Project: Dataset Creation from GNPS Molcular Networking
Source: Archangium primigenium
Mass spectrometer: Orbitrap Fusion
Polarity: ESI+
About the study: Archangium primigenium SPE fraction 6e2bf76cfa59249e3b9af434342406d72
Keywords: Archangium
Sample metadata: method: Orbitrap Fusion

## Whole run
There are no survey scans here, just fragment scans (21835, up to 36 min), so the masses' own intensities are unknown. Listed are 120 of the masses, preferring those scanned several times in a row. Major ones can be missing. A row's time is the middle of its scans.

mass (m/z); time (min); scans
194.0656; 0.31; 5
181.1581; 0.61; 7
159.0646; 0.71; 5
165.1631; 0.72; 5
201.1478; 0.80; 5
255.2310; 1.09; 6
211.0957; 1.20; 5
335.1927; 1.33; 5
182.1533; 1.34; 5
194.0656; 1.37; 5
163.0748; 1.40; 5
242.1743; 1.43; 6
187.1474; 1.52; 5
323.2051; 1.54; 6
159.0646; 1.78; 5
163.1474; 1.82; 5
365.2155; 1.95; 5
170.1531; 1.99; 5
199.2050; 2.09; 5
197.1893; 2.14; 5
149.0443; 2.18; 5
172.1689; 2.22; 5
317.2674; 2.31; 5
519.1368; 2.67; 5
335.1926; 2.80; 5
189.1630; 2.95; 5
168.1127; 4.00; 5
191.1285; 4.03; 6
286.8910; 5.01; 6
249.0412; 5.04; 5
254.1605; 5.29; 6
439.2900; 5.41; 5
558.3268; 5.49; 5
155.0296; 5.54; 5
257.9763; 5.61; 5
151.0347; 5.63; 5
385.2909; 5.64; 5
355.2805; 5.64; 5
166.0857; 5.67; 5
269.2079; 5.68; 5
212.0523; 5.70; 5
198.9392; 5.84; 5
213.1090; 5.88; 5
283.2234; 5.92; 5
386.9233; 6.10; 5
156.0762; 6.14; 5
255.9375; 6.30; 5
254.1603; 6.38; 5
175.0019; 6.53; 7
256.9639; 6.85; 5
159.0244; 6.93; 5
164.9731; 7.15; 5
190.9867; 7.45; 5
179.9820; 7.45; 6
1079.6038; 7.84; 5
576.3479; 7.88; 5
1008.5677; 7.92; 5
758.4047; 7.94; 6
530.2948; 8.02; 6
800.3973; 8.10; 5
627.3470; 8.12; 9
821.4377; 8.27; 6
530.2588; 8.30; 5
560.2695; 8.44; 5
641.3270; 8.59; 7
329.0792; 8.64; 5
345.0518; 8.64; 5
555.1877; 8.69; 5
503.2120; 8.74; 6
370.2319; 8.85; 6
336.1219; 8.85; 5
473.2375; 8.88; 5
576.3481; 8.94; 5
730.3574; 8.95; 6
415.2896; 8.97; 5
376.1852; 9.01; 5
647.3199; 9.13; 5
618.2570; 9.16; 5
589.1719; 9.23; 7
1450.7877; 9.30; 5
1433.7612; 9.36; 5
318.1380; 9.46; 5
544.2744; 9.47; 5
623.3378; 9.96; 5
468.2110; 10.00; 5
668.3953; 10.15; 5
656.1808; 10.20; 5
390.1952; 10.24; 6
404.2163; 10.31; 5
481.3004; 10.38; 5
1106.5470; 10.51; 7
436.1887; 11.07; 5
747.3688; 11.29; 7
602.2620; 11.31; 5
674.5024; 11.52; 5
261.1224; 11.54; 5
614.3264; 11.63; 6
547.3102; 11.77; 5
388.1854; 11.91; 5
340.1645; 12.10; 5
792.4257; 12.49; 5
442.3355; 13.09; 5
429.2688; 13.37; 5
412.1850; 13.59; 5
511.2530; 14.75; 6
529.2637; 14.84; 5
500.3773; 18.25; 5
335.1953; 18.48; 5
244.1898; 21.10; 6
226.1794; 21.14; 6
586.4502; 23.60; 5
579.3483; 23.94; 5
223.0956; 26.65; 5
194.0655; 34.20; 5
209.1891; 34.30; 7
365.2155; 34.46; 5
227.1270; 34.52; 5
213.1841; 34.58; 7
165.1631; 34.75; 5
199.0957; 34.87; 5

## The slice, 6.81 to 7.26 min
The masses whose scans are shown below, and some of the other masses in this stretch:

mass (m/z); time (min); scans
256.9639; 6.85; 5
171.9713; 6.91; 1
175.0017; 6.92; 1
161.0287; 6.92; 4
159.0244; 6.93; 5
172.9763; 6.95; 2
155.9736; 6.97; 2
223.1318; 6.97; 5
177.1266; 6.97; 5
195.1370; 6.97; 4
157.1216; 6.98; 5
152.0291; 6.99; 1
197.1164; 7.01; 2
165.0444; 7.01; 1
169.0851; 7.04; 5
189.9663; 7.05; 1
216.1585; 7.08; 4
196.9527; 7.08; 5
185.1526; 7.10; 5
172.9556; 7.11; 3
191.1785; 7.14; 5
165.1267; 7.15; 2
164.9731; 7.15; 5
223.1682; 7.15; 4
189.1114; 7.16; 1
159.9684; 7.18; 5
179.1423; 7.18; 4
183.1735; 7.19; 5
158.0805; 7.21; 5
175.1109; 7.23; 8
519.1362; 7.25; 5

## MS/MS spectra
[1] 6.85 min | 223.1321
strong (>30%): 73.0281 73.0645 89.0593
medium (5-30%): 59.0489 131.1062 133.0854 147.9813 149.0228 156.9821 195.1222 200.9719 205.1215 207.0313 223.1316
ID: Likely formula C13H18O3 ([M+H]+, ion C13H19O3+).
Assigned peaks:
223.1316 = C13H19O3+ precursor
205.1215 = C13H17O2+ loss of H2O
131.1062 = C7H15O2+ loss of C6H4O
73.0645 = C4H9O+
73.0281 = C3H5O2+
59.0489 = C3H7O+

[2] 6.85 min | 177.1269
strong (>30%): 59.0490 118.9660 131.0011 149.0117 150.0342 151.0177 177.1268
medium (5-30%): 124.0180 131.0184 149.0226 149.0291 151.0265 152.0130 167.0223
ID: Tentative composition C12H17O+. This scan alone may not settle the call. Much of the strong signal is not assigned to this ion.

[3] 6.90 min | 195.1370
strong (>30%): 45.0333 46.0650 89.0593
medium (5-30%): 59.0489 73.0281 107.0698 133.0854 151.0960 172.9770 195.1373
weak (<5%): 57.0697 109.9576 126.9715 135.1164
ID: Likely formula C12H18O2 ([M+H]+, ion C12H19O2+).
Assigned peaks:
195.1373 = C12H19O2+ precursor
135.1164 = C10H15+ loss of C2H4O2
73.0281 = C3H5O2+
59.0489 = C3H7O+
57.0697 = C4H9+
45.0333 = C2H5O+

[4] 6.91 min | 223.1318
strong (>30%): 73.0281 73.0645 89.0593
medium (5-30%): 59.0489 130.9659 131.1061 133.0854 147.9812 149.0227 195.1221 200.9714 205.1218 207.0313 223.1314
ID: Likely formula C13H18O3 ([M+H]+, ion C13H19O3+).
Assigned peaks:
223.1314 = C13H19O3+ precursor
205.1218 = C13H17O2+ loss of H2O
131.1061 = C7H15O2+ loss of C6H4O
73.0645 = C4H9O+
73.0281 = C3H5O2+
59.0489 = C3H7O+

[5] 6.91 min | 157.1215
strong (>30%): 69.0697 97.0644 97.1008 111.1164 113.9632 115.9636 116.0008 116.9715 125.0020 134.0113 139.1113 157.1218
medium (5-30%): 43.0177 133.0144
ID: Likely formula C9H16O2 ([M+H]+, ion C9H17O2+).

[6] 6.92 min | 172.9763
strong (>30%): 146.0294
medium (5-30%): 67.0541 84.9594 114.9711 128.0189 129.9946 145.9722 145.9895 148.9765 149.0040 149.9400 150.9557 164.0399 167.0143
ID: No annotation.

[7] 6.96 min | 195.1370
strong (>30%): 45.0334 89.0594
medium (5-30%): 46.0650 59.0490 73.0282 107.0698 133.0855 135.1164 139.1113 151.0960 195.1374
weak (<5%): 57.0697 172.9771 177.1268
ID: Likely formula C12H18O2 ([M+H]+, ion C12H19O2+).
Assigned peaks:
195.1374 = C12H19O2+ precursor
177.1268 = C12H17O+ loss of H2O
139.1113 = C9H15O+ loss of C3H4O
135.1164 = C10H15+ loss of C2H4O2
73.0282 = C3H5O2+
59.0490 = C3H7O+
57.0697 = C4H9+
45.0334 = C2H5O+

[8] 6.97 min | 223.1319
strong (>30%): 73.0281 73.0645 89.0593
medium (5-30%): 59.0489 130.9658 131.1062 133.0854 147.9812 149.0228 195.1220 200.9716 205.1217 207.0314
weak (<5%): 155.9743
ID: Likely formula C13H18O3 ([M+H]+, ion C13H19O3+).
Assigned peaks:
205.1217 = C13H17O2+ loss of H2O
131.1062 = C7H15O2+ loss of C6H4O
73.0645 = C4H9O+
73.0281 = C3H5O2+
59.0489 = C3H7O+

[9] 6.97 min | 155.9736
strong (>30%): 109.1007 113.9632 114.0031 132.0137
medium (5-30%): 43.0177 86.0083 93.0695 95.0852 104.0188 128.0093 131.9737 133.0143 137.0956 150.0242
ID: Mass differences fit C2H2O to 113.9632.

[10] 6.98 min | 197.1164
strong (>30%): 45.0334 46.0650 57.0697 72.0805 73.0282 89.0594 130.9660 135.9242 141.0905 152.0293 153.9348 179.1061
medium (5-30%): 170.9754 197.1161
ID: Mass differences fit H2O to 179.1061. Fragments with one fitting formula: 141.0905 C8H13O2+, 89.0594 C4H9O2+, 73.0282 C3H5O2+, 72.0805 C4H10N+, 57.0697 C4H9+, 46.0650 C2H8N+, 45.0334 C2H5O+. Often a marker: 89.0594 (polyethylene glycol unit); isomers are possible.

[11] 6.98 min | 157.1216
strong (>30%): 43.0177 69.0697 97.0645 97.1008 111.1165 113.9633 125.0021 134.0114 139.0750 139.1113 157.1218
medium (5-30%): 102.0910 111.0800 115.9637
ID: Likely formula C9H16O2 ([M+H]+, ion C9H17O2+).
Assigned peaks:
157.1218 = C9H17O2+ precursor
139.1113 = C9H15O+ loss of H2O
111.1165 = C8H15+ loss of CH2O2
111.0800 = C7H11O+ loss of C2H6O
97.1008 = C7H13+ loss of C2H4O2
97.0645 = C6H9O+ loss of C3H8O
69.0697 = C5H9+ loss of C4H8O2
43.0177 = C2H3O+

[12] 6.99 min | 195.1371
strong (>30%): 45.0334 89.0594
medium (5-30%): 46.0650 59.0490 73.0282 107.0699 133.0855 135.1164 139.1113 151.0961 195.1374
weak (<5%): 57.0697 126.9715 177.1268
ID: Likely formula C12H18O2 ([M+H]+, ion C12H19O2+).
Assigned peaks:
195.1374 = C12H19O2+ precursor
177.1268 = C12H17O+ loss of H2O
139.1113 = C9H15O+ loss of C3H4O
135.1164 = C10H15+ loss of C2H4O2
73.0282 = C3H5O2+
59.0490 = C3H7O+
45.0334 = C2H5O+

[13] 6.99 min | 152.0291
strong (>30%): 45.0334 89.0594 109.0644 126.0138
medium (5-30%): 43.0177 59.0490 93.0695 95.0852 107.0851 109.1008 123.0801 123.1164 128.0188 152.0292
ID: No annotation.

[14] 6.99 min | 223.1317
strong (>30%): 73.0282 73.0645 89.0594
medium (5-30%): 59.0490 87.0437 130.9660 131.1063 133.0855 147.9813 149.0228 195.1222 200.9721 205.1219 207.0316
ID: Likely formula C13H18O3 ([M+H]+, ion C13H19O3+).
Assigned peaks:
205.1219 = C13H17O2+ loss of H2O
131.1063 = C7H15O2+ loss of C6H4O
87.0437 = C4H7O2+
73.0645 = C4H9O+
73.0282 = C3H5O2+
59.0490 = C3H7O+

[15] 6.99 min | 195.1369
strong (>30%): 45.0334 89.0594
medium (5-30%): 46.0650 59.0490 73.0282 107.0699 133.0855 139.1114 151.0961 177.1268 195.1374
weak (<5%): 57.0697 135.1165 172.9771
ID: Likely formula C12H18O2 ([M+H]+, ion C12H19O2+).
Assigned peaks:
195.1374 = C12H19O2+ precursor
177.1268 = C12H17O+ loss of H2O
139.1114 = C9H15O+ loss of C3H4O
135.1165 = C10H15+ loss of C2H4O2
73.0282 = C3H5O2+
59.0490 = C3H7O+
57.0697 = C4H9+
45.0334 = C2H5O+

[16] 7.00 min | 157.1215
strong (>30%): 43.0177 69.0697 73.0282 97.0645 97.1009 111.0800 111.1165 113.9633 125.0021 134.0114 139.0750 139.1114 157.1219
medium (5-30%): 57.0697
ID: Likely formula C9H16O2 ([M+H]+, ion C9H17O2+).
Assigned peaks:
157.1219 = C9H17O2+ precursor
139.1114 = C9H15O+ loss of H2O
111.1165 = C8H15+ loss of CH2O2
111.0800 = C7H11O+ loss of C2H6O
97.1009 = C7H13+ loss of C2H4O2
97.0645 = C6H9O+ loss of C3H8O
73.0282 = C3H5O2+ loss of C6H12
69.0697 = C5H9+ loss of C4H8O2
57.0697 = C4H9+
43.0177 = C2H3O+

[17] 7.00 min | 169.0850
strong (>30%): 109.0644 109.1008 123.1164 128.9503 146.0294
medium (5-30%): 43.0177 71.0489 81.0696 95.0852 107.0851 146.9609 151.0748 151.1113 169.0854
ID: Likely formula C9H12O3 ([M+H]+, ion C9H13O3+).
Assigned peaks:
169.0854 = C9H13O3+ precursor
151.0748 = C9H11O2+ loss of H2O
109.0644 = C7H9O+ loss of C2H4O2
107.0851 = C8H11+ loss of CH2O3
95.0852 = C7H11+ loss of C2H2O3
81.0696 = C6H9+ loss of C3H4O3
71.0489 = C4H7O+ loss of C5H6O2
43.0177 = C2H3O+

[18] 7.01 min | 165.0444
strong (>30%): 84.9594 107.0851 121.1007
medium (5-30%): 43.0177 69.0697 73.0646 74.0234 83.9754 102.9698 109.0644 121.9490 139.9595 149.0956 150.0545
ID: Fragments with one fitting formula: 74.0234 C2H4NO2+.

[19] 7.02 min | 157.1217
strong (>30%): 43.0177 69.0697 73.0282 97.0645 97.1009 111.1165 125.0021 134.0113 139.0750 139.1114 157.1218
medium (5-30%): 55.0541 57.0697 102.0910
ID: Likely formula C9H16O2 ([M+H]+, ion C9H17O2+).
Assigned peaks:
157.1218 = C9H17O2+ precursor
139.1114 = C9H15O+ loss of H2O
111.1165 = C8H15+ loss of CH2O2
97.1009 = C7H13+ loss of C2H4O2
97.0645 = C6H9O+ loss of C3H8O
73.0282 = C3H5O2+ loss of C6H12
69.0697 = C5H9+ loss of C4H8O2
57.0697 = C4H9+
55.0541 = C4H7+
43.0177 = C2H3O+

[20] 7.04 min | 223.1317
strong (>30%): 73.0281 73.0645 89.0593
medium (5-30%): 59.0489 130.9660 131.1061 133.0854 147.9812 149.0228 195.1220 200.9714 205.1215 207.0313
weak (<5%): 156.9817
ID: Likely formula C13H18O3 ([M+H]+, ion C13H19O3+).
Assigned peaks:
205.1215 = C13H17O2+ loss of H2O
131.1061 = C7H15O2+ loss of C6H4O
73.0645 = C4H9O+
73.0281 = C3H5O2+
59.0489 = C3H7O+

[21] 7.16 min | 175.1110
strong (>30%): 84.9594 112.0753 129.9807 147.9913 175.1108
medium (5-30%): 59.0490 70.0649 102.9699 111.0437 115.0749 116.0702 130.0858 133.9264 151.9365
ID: Fragments with one fitting formula: 59.0490 C3H7O+.

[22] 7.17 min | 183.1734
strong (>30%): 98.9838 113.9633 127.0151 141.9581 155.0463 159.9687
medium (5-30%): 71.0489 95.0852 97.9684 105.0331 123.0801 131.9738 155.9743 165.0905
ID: Likely formula C12H22O ([M+H]+, ion C12H23O+). Much of the strong signal is not assigned to this ion.

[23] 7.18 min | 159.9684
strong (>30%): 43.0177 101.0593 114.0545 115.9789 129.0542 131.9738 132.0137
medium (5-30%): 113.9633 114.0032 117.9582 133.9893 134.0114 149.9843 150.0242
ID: Reads as iron adduct ion (FeC3H6NO3+).

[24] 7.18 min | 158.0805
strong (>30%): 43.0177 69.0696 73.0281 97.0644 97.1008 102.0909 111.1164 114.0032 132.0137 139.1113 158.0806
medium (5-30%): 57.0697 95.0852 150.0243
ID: The ion is C7H12NO3+.

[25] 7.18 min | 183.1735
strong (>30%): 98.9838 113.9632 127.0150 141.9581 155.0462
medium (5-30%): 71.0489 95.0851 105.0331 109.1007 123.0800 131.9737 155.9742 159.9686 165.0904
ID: Likely formula C12H22O ([M+H]+, ion C12H23O+). Much of the strong signal is not assigned to this ion.

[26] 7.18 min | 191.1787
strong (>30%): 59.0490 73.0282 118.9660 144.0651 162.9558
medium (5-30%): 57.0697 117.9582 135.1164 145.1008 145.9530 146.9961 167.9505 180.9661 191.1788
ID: Tentative composition C14H23+. The call may need more than this one scan. Much of the strong signal is not assigned to this ion.

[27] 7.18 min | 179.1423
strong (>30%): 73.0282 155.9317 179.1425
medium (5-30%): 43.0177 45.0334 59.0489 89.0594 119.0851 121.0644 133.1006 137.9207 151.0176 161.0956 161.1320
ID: Likely formula C12H18O ([M+H]+, ion C12H19O+).

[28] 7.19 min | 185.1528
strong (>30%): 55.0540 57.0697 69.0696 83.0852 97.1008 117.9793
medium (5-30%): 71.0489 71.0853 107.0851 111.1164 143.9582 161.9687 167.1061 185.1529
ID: Likely formula C11H20O2 ([M+H]+, ion C11H21O2+).
Assigned peaks:
185.1529 = C11H21O2+ precursor
111.1164 = C8H15+ loss of C3H6O2
107.0851 = C8H11+
97.1008 = C7H13+ loss of C4H8O2
83.0852 = C6H11+
71.0853 = C5H11+
71.0489 = C4H7O+
69.0696 = C5H9+
57.0697 = C4H9+
55.0540 = C4H7+

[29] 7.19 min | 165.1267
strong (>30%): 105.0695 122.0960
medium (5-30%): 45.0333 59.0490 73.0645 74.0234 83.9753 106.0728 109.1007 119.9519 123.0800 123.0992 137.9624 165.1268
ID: Likely formula C11H16O ([M+H]+, ion C11H17O+).

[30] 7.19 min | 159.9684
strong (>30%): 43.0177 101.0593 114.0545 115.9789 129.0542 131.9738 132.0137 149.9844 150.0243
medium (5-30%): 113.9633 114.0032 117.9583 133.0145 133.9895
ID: Reads as iron adduct ion (FeC3H6NO3+). This scan alone may not settle the call.

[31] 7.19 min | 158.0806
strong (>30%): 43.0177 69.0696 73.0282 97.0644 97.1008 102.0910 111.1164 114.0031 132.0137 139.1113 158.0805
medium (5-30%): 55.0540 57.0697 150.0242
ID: The ion is C7H12NO3+.

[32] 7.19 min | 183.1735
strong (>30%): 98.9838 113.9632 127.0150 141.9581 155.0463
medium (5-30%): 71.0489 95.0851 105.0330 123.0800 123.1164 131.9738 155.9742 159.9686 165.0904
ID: Likely formula C12H22O ([M+H]+, ion C12H23O+). Much of the strong signal is not assigned to this ion.

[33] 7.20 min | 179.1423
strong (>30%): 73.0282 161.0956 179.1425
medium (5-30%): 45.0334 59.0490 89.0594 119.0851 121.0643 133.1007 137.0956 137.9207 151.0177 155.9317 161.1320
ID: Likely formula C12H18O ([M+H]+, ion C12H19O+).

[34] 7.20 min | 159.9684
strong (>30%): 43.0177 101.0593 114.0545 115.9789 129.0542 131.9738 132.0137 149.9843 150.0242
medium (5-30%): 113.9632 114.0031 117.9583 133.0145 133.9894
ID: Reads as iron adduct ion (FeC3H6NO3+). This scan alone may not settle the call.

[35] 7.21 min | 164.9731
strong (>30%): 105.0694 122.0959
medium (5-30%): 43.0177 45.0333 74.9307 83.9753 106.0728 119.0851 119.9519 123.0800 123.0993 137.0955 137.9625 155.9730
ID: Mass differences fit HCN to 137.9625, CH3NO to 119.9519.

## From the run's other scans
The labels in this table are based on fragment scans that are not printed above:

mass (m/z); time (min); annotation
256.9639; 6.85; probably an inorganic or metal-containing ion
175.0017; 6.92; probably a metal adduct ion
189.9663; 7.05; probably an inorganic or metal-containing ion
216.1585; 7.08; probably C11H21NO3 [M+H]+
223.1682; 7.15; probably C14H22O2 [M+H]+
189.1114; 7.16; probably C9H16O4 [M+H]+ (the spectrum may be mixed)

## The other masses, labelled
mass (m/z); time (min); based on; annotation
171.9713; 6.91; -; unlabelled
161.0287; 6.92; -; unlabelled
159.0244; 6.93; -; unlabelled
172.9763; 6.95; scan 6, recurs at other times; unlabelled (perhaps background, or a peak's tail)
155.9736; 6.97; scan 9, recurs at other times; unlabelled (perhaps background, or a peak's tail)
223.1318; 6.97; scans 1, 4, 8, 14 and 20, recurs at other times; probably C13H18O3 [M+H]+ (perhaps background, or a peak's tail)
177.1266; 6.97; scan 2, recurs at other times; tentatively C12H17O+ (the spectrum may be mixed) (perhaps background, or a peak's tail)
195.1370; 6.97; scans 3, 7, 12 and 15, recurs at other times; probably C12H18O2 [M+H]+ (perhaps background, or a peak's tail)
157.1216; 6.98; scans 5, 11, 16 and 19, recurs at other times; probably C9H16O2 [M+H]+ (perhaps background, or a peak's tail)
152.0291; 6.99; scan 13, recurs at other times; unlabelled (perhaps background, or a peak's tail)
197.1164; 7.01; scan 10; unlabelled
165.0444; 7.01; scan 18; unlabelled
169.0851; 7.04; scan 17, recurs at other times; probably C9H12O3 [M+H]+ (perhaps background, or a peak's tail)
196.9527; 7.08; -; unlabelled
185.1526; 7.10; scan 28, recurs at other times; probably C11H20O2 [M+H]+ (perhaps background, or a peak's tail)
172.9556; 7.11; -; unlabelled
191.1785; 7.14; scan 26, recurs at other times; tentatively C14H23+ (the spectrum may be mixed) (perhaps background, or a peak's tail)
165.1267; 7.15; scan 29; probably C11H16O [M+H]+
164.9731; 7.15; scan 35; unlabelled
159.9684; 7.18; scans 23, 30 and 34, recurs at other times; probably an iron adduct ion (perhaps background, or a peak's tail)
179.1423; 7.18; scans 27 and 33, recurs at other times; probably C12H18O [M+H]+ (perhaps background, or a peak's tail)
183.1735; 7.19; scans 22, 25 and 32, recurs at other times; probably C12H22O [M+H]+ (the spectrum may be mixed) (perhaps background, or a peak's tail)
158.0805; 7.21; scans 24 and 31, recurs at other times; probably C7H12NO3+ (perhaps background, or a peak's tail)
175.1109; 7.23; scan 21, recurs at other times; unlabelled (perhaps background, or a peak's tail)
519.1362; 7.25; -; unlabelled